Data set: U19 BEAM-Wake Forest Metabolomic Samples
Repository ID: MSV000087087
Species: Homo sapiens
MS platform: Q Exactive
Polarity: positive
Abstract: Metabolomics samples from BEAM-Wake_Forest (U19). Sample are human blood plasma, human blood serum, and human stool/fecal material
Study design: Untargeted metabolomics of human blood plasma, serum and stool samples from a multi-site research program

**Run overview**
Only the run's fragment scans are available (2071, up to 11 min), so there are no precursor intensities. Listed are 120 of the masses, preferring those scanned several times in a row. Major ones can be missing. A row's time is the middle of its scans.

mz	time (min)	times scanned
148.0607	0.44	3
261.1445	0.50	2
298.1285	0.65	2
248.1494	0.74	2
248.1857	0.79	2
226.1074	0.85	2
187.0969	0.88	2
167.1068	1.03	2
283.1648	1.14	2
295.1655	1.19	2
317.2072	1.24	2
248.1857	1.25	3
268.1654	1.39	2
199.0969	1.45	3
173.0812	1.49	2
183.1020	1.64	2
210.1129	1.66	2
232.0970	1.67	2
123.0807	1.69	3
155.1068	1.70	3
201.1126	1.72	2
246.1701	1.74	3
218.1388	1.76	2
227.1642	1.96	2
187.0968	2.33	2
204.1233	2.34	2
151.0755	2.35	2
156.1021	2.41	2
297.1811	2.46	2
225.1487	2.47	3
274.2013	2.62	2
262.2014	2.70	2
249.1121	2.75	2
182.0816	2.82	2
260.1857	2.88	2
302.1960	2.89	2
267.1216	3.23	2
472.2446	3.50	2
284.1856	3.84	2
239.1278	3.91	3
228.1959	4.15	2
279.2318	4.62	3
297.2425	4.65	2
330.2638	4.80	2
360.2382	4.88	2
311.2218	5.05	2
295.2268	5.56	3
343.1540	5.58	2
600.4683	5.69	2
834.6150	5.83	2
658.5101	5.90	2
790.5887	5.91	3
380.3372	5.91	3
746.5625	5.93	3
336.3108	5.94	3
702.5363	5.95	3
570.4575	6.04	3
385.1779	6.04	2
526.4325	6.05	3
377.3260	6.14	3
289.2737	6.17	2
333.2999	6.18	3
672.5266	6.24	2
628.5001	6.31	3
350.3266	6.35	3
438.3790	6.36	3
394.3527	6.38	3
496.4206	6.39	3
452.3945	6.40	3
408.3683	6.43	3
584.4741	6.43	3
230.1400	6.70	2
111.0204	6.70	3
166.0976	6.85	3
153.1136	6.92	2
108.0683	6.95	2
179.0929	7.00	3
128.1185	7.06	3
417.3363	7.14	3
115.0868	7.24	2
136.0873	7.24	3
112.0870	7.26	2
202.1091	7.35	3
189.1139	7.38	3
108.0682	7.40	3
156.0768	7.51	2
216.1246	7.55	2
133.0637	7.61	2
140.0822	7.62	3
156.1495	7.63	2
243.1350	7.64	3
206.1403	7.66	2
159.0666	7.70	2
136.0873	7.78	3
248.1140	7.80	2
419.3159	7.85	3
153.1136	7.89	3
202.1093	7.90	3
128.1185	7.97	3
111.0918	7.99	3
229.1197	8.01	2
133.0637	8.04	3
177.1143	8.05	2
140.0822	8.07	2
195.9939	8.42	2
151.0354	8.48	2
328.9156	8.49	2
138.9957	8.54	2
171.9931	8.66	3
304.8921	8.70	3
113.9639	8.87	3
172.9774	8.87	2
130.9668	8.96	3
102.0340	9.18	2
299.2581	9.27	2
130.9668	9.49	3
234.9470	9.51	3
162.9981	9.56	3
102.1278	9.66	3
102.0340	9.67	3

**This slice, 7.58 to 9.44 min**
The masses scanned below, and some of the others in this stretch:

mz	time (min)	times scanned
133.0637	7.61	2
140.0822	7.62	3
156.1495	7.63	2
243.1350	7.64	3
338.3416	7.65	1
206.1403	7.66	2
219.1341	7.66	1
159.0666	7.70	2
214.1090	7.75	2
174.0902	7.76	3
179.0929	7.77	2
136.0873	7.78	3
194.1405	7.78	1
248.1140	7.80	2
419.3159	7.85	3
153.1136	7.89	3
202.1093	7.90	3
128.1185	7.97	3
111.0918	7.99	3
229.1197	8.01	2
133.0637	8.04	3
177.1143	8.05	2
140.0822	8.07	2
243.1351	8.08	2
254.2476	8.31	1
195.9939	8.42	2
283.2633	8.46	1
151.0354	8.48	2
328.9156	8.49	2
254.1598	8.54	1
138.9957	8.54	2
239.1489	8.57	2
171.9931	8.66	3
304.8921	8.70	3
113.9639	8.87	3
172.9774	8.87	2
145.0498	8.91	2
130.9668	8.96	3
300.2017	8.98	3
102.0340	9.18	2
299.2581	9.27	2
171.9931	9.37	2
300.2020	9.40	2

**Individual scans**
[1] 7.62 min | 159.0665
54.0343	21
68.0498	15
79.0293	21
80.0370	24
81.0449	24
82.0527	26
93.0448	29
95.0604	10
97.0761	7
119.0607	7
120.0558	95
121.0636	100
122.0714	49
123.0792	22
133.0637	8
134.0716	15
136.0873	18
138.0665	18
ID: Best ion formula, uncertain: C8H7N4+. This ion alone may not settle the call.

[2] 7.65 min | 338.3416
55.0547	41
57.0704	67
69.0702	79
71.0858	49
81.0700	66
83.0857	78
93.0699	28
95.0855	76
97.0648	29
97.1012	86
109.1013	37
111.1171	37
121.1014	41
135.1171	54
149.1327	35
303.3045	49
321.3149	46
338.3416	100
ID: C22H44NO+; most likely C22H43NO as [M+H]+. No structure assigned. Estimated probability 0.94.
Annotated peaks:
55.0547 C4H7+
57.0704 C4H9+
69.0702 C5H9+
71.0858 C5H11+
81.0700 C6H9+
83.0857 C6H11+
93.0699 C7H9+
95.0855 C7H11+
97.0648 C6H9O+
97.1012 C7H13+
109.1013 C8H13+
111.1171 C8H15+
121.1014 C9H13+
135.1171 C10H15+
149.1327 C11H17+
303.3045 C22H39+
321.3149 C22H41O+
338.3416 C22H44NO+ (precursor)

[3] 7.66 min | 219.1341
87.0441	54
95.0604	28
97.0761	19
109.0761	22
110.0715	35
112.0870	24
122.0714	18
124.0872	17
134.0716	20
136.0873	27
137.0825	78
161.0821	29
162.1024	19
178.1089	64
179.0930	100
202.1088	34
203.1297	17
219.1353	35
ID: Precursor loses NH3 to 202.1088. Fragments with one fitting formula: 162.1024 C9H12N3+, 161.0821 C8H9N4+, 137.0825 C6H9N4+, 136.0873 C7H10N3+, 134.0716 C7H8N3+, 124.0872 C6H10N3+, 122.0714 C6H8N3+, 112.0870 C5H10N3+, 110.0715 C5H8N3+, 97.0761 C5H9N2+, 87.0441 C4H7O2+.

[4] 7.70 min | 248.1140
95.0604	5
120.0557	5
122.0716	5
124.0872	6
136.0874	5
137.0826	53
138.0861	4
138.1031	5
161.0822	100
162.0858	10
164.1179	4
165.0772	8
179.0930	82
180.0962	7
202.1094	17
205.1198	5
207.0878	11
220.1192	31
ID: Best ion formula, uncertain: C11H14N5O2+. Estimated probability 0.61.
Annotated peaks:
95.0604 C5H7N2+
120.0557 C6H6N3+
122.0716 C6H8N3+
124.0872 C6H10N3+
136.0874 C7H10N3+
137.0826 C6H9N4+
138.1031 C7H12N3+
161.0822 C8H9N4+
164.1179 C9H14N3+
165.0772 C7H9N4O+
179.0930 C8H11N4O+
202.1094 C10H12N5+
207.0878 C9H11N4O2+
220.1192 C10H14N5O+

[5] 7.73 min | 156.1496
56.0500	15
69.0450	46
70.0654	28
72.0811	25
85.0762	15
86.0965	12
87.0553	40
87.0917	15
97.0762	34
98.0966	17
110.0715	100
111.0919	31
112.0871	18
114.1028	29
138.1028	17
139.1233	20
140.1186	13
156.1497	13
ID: C8H18N3+; most likely C8H17N3 as [M+H]+. No structure assigned. Estimated probability 0.84.
Annotated peaks:
56.0500 C3H6N+
69.0450 C3H5N2+
70.0654 C4H8N+
72.0811 C4H10N+
85.0762 C4H9N2+
86.0965 C5H12N+
87.0917 C4H11N2+
97.0762 C5H9N2+
98.0966 C6H12N+
111.0919 C6H11N2+
112.0871 C5H10N3+
114.1028 C5H12N3+
139.1233 C8H15N2+
140.1186 C7H14N3+
156.1497 C8H18N3+ (precursor)

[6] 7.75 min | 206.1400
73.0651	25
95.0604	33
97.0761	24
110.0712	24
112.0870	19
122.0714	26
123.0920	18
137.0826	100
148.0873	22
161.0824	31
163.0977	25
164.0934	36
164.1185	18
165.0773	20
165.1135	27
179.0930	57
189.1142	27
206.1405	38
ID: Best ion formula, uncertain: C10H16N5+. Estimated probability 0.68.
Annotated peaks:
95.0604 C5H7N2+
97.0761 C5H9N2+
110.0712 C5H8N3+
112.0870 C5H10N3+
122.0714 C6H8N3+
123.0920 C7H11N2+
137.0826 C6H9N4+
148.0873 C8H10N3+
161.0824 C8H9N4+
163.0977 C8H11N4+
164.0934 C7H10N5+
164.1185 C9H14N3+
165.1135 C8H13N4+
189.1142 C10H13N4+
206.1405 C10H16N5+ (precursor)

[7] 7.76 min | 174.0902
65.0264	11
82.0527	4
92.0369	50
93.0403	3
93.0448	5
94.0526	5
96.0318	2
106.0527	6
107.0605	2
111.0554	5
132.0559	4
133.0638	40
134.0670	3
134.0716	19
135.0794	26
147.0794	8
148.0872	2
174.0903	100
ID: Precursor loses HCN to 147.0794. Fragments with one fitting formula: 134.0716 C7H8N3+, 132.0559 C7H6N3+.

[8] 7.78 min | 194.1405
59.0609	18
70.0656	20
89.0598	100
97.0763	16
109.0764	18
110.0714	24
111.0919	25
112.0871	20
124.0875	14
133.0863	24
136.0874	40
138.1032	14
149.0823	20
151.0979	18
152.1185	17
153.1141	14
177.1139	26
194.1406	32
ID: Composition C9H16N5+; not identified further. This scan alone may not settle the call. Estimated probability 0.97.
Annotated peaks:
59.0609 C2H7N2+
70.0656 C4H8N+
97.0763 C5H9N2+
109.0764 C6H9N2+
110.0714 C5H8N3+
111.0919 C6H11N2+
112.0871 C5H10N3+
124.0875 C6H10N3+
136.0874 C7H10N3+
138.1032 C7H12N3+
149.0823 C7H9N4+
151.0979 C7H11N4+
152.1185 C8H14N3+
153.1141 C7H13N4+
194.1406 C9H16N5+ (precursor)

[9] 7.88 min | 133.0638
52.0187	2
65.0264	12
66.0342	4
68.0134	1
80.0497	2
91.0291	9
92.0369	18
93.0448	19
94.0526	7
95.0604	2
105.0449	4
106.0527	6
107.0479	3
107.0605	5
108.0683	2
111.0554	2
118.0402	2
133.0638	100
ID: Precursor loses HCN to 106.0527. Fragments with one fitting formula: 118.0402 C6H4N3+, 105.0449 C6H5N2+, 93.0448 C5H5N2+, 91.0291 C5H3N2+, 66.0342 C4H4N+.

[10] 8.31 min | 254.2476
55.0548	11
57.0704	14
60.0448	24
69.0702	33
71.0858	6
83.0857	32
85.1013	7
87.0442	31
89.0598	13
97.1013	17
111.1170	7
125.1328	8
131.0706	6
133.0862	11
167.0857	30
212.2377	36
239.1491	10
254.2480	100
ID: Composition C16H32NO+; not identified further. Estimated probability 1.00.
Annotated peaks:
55.0548 C4H7+
57.0704 C4H9+
60.0448 C2H6NO+
69.0702 C5H9+
71.0858 C5H11+
83.0857 C6H11+
85.1013 C6H13+
97.1013 C7H13+
111.1170 C8H15+
125.1328 C9H17+
212.2377 C14H30N+
254.2480 C16H32NO+ (precursor)
Candidates, with the chance of each:
N-[(Z)-tetradec-9-enyl]acetamide, CCCCC=CCCCCCCCCNC(C)=O as [M+H]+ (0.17)
N-(3-hydroxytetradecan-2-yl)acetamide, CCCCCCCCCCCC(O)C(C)NC(C)=O as [M+H-H2O]+ (0.11)
other (0.72)

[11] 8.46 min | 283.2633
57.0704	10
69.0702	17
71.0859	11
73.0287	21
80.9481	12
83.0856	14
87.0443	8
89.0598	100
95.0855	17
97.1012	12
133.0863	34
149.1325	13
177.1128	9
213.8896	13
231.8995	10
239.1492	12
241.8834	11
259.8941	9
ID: Composition C18H35O2+; not identified further. Estimated probability 0.95.
Annotated peaks:
57.0704 C4H9+
69.0702 C5H9+
71.0859 C5H11+
73.0287 C3H5O2+
83.0856 C6H11+
87.0443 C4H7O2+
95.0855 C7H11+
97.1012 C7H13+
149.1325 C11H17+

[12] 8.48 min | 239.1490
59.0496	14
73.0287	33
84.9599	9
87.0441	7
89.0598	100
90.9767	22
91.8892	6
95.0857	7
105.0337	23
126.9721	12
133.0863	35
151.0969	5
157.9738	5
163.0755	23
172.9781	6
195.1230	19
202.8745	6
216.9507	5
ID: Composition C10H23O6+; not identified further. May be an in-source fragment. Estimated probability 1.00.
Annotated peaks:
59.0496 C3H7O+
73.0287 C3H5O2+
87.0441 C4H7O2+
89.0598 C4H9O2+
95.0857 C7H11+
105.0337 C7H5O+
133.0863 C6H13O3+
151.0969 C6H15O4+
195.1230 C8H19O5+

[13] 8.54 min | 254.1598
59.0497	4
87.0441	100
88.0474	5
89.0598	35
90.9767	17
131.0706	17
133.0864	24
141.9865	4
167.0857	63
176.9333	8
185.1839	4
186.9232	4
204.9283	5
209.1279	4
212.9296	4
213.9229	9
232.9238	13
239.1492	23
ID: C10H24NO6+; most likely C10H20O6 as [M+NH4]+. No structure assigned. Estimated probability 0.98.
Annotated peaks:
59.0497 C3H7O+
87.0441 C4H7O2+
89.0598 C4H9O2+
131.0706 C6H11O3+
133.0864 C6H13O3+

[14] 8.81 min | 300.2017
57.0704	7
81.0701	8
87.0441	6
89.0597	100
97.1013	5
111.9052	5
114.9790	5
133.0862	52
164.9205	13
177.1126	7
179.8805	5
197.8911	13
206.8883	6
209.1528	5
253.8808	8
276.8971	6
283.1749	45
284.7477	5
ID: [M+NH4]+ of C12H26O7: Hexaethylene glycol, OCCOCCOCCOCCOCCOCCO, or an isomer much like it. Estimated probability 0.93.
Annotated peaks:
57.0704 C4H9+
81.0701 C6H9+
87.0441 C4H7O2+
89.0597 C4H9O2+
97.1013 C7H13+
133.0862 C6H13O3+
283.1749 C12H27O7+
Candidates for C12H26O7 [M+NH4]+, with the chance of each:
Hexaethylene glycol, OCCOCCOCCOCCOCCOCCO (0.47)
other (0.53)

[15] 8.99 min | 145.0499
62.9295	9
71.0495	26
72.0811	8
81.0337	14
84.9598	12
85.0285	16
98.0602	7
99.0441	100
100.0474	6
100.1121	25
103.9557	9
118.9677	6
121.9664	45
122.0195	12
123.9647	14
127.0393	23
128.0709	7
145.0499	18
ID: Composition C6H9O4+; not identified further. Estimated probability 1.00.
Annotated peaks:
71.0495 C4H7O+
81.0337 C5H5O+
85.0285 C4H5O2+
99.0441 C5H7O2+
127.0393 C6H7O3+
145.0499 C6H9O4+ (precursor)

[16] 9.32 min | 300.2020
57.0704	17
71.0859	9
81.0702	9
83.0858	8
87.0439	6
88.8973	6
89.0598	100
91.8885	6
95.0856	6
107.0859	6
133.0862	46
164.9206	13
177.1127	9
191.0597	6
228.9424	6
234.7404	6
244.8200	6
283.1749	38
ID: [M+NH4]+ of C12H26O7: Hexaethylene glycol, OCCOCCOCCOCCOCCOCCO, or an isomer much like it. Estimated probability 0.93. Class: Organooxygen compounds.
Annotated peaks:
57.0704 C4H9+
71.0859 C5H11+
81.0702 C6H9+
83.0858 C6H11+
87.0439 C4H7O2+
89.0598 C4H9O2+
95.0856 C7H11+
107.0859 C8H11+
133.0862 C6H13O3+
283.1749 C12H27O7+
Candidates for C12H26O7 [M+NH4]+, with the chance of each:
Hexaethylene glycol, OCCOCCOCCOCCOCCOCCO (0.46)
other (0.54)

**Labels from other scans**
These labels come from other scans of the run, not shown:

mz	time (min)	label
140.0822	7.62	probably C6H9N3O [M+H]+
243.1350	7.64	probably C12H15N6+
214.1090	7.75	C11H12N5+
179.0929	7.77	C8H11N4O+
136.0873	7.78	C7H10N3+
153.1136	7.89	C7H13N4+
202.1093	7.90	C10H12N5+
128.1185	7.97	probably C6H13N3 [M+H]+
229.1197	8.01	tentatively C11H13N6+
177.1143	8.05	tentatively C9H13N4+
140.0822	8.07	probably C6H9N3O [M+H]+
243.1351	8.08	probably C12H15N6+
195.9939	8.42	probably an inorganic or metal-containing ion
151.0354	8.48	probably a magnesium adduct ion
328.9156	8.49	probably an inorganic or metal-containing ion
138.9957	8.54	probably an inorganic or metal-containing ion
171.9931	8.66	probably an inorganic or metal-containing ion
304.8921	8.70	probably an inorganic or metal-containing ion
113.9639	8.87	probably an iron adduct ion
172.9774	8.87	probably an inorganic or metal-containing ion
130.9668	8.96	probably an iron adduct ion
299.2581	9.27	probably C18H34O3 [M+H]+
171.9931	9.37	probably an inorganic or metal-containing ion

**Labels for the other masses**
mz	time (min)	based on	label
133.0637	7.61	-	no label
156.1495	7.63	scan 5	probably C8H17N3 [M+H]+
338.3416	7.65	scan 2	probably C22H43NO [M+H]+
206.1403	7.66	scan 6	tentatively C10H16N5+
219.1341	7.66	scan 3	no label
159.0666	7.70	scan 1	tentatively C8H7N4+
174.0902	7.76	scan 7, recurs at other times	no label (perhaps background, or a peak's tail)
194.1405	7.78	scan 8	probably C9H16N5+
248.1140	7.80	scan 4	tentatively C11H14N5O2+
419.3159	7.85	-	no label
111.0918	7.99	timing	probably [M+H-NH3]+ of the molecule that gives 128.1185 (C6H13N3)
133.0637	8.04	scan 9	no label
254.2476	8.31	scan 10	C16H32NO+
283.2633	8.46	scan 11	C18H35O2+
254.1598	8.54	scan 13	probably C10H20O6 [M+NH4]+
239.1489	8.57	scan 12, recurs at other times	C10H23O6+ (perhaps background, or a peak's tail)
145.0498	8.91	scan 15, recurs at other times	C6H9O4+ (perhaps background, or a peak's tail)
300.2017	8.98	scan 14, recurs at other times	Hexaethylene glycol or an isomer, C12H26O7 [M+NH4]+, usually a lab contaminant (perhaps background, or a peak's tail)
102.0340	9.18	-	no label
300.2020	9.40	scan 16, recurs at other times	Hexaethylene glycol or an isomer, C12H26O7 [M+NH4]+, usually a lab contaminant (perhaps background, or a peak's tail)

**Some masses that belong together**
- At 7.97 min, 2 masses probably come from one molecule, C6H13N3: 128.1185 [M+H]+ and 111.0918 [M+H-NH3]+.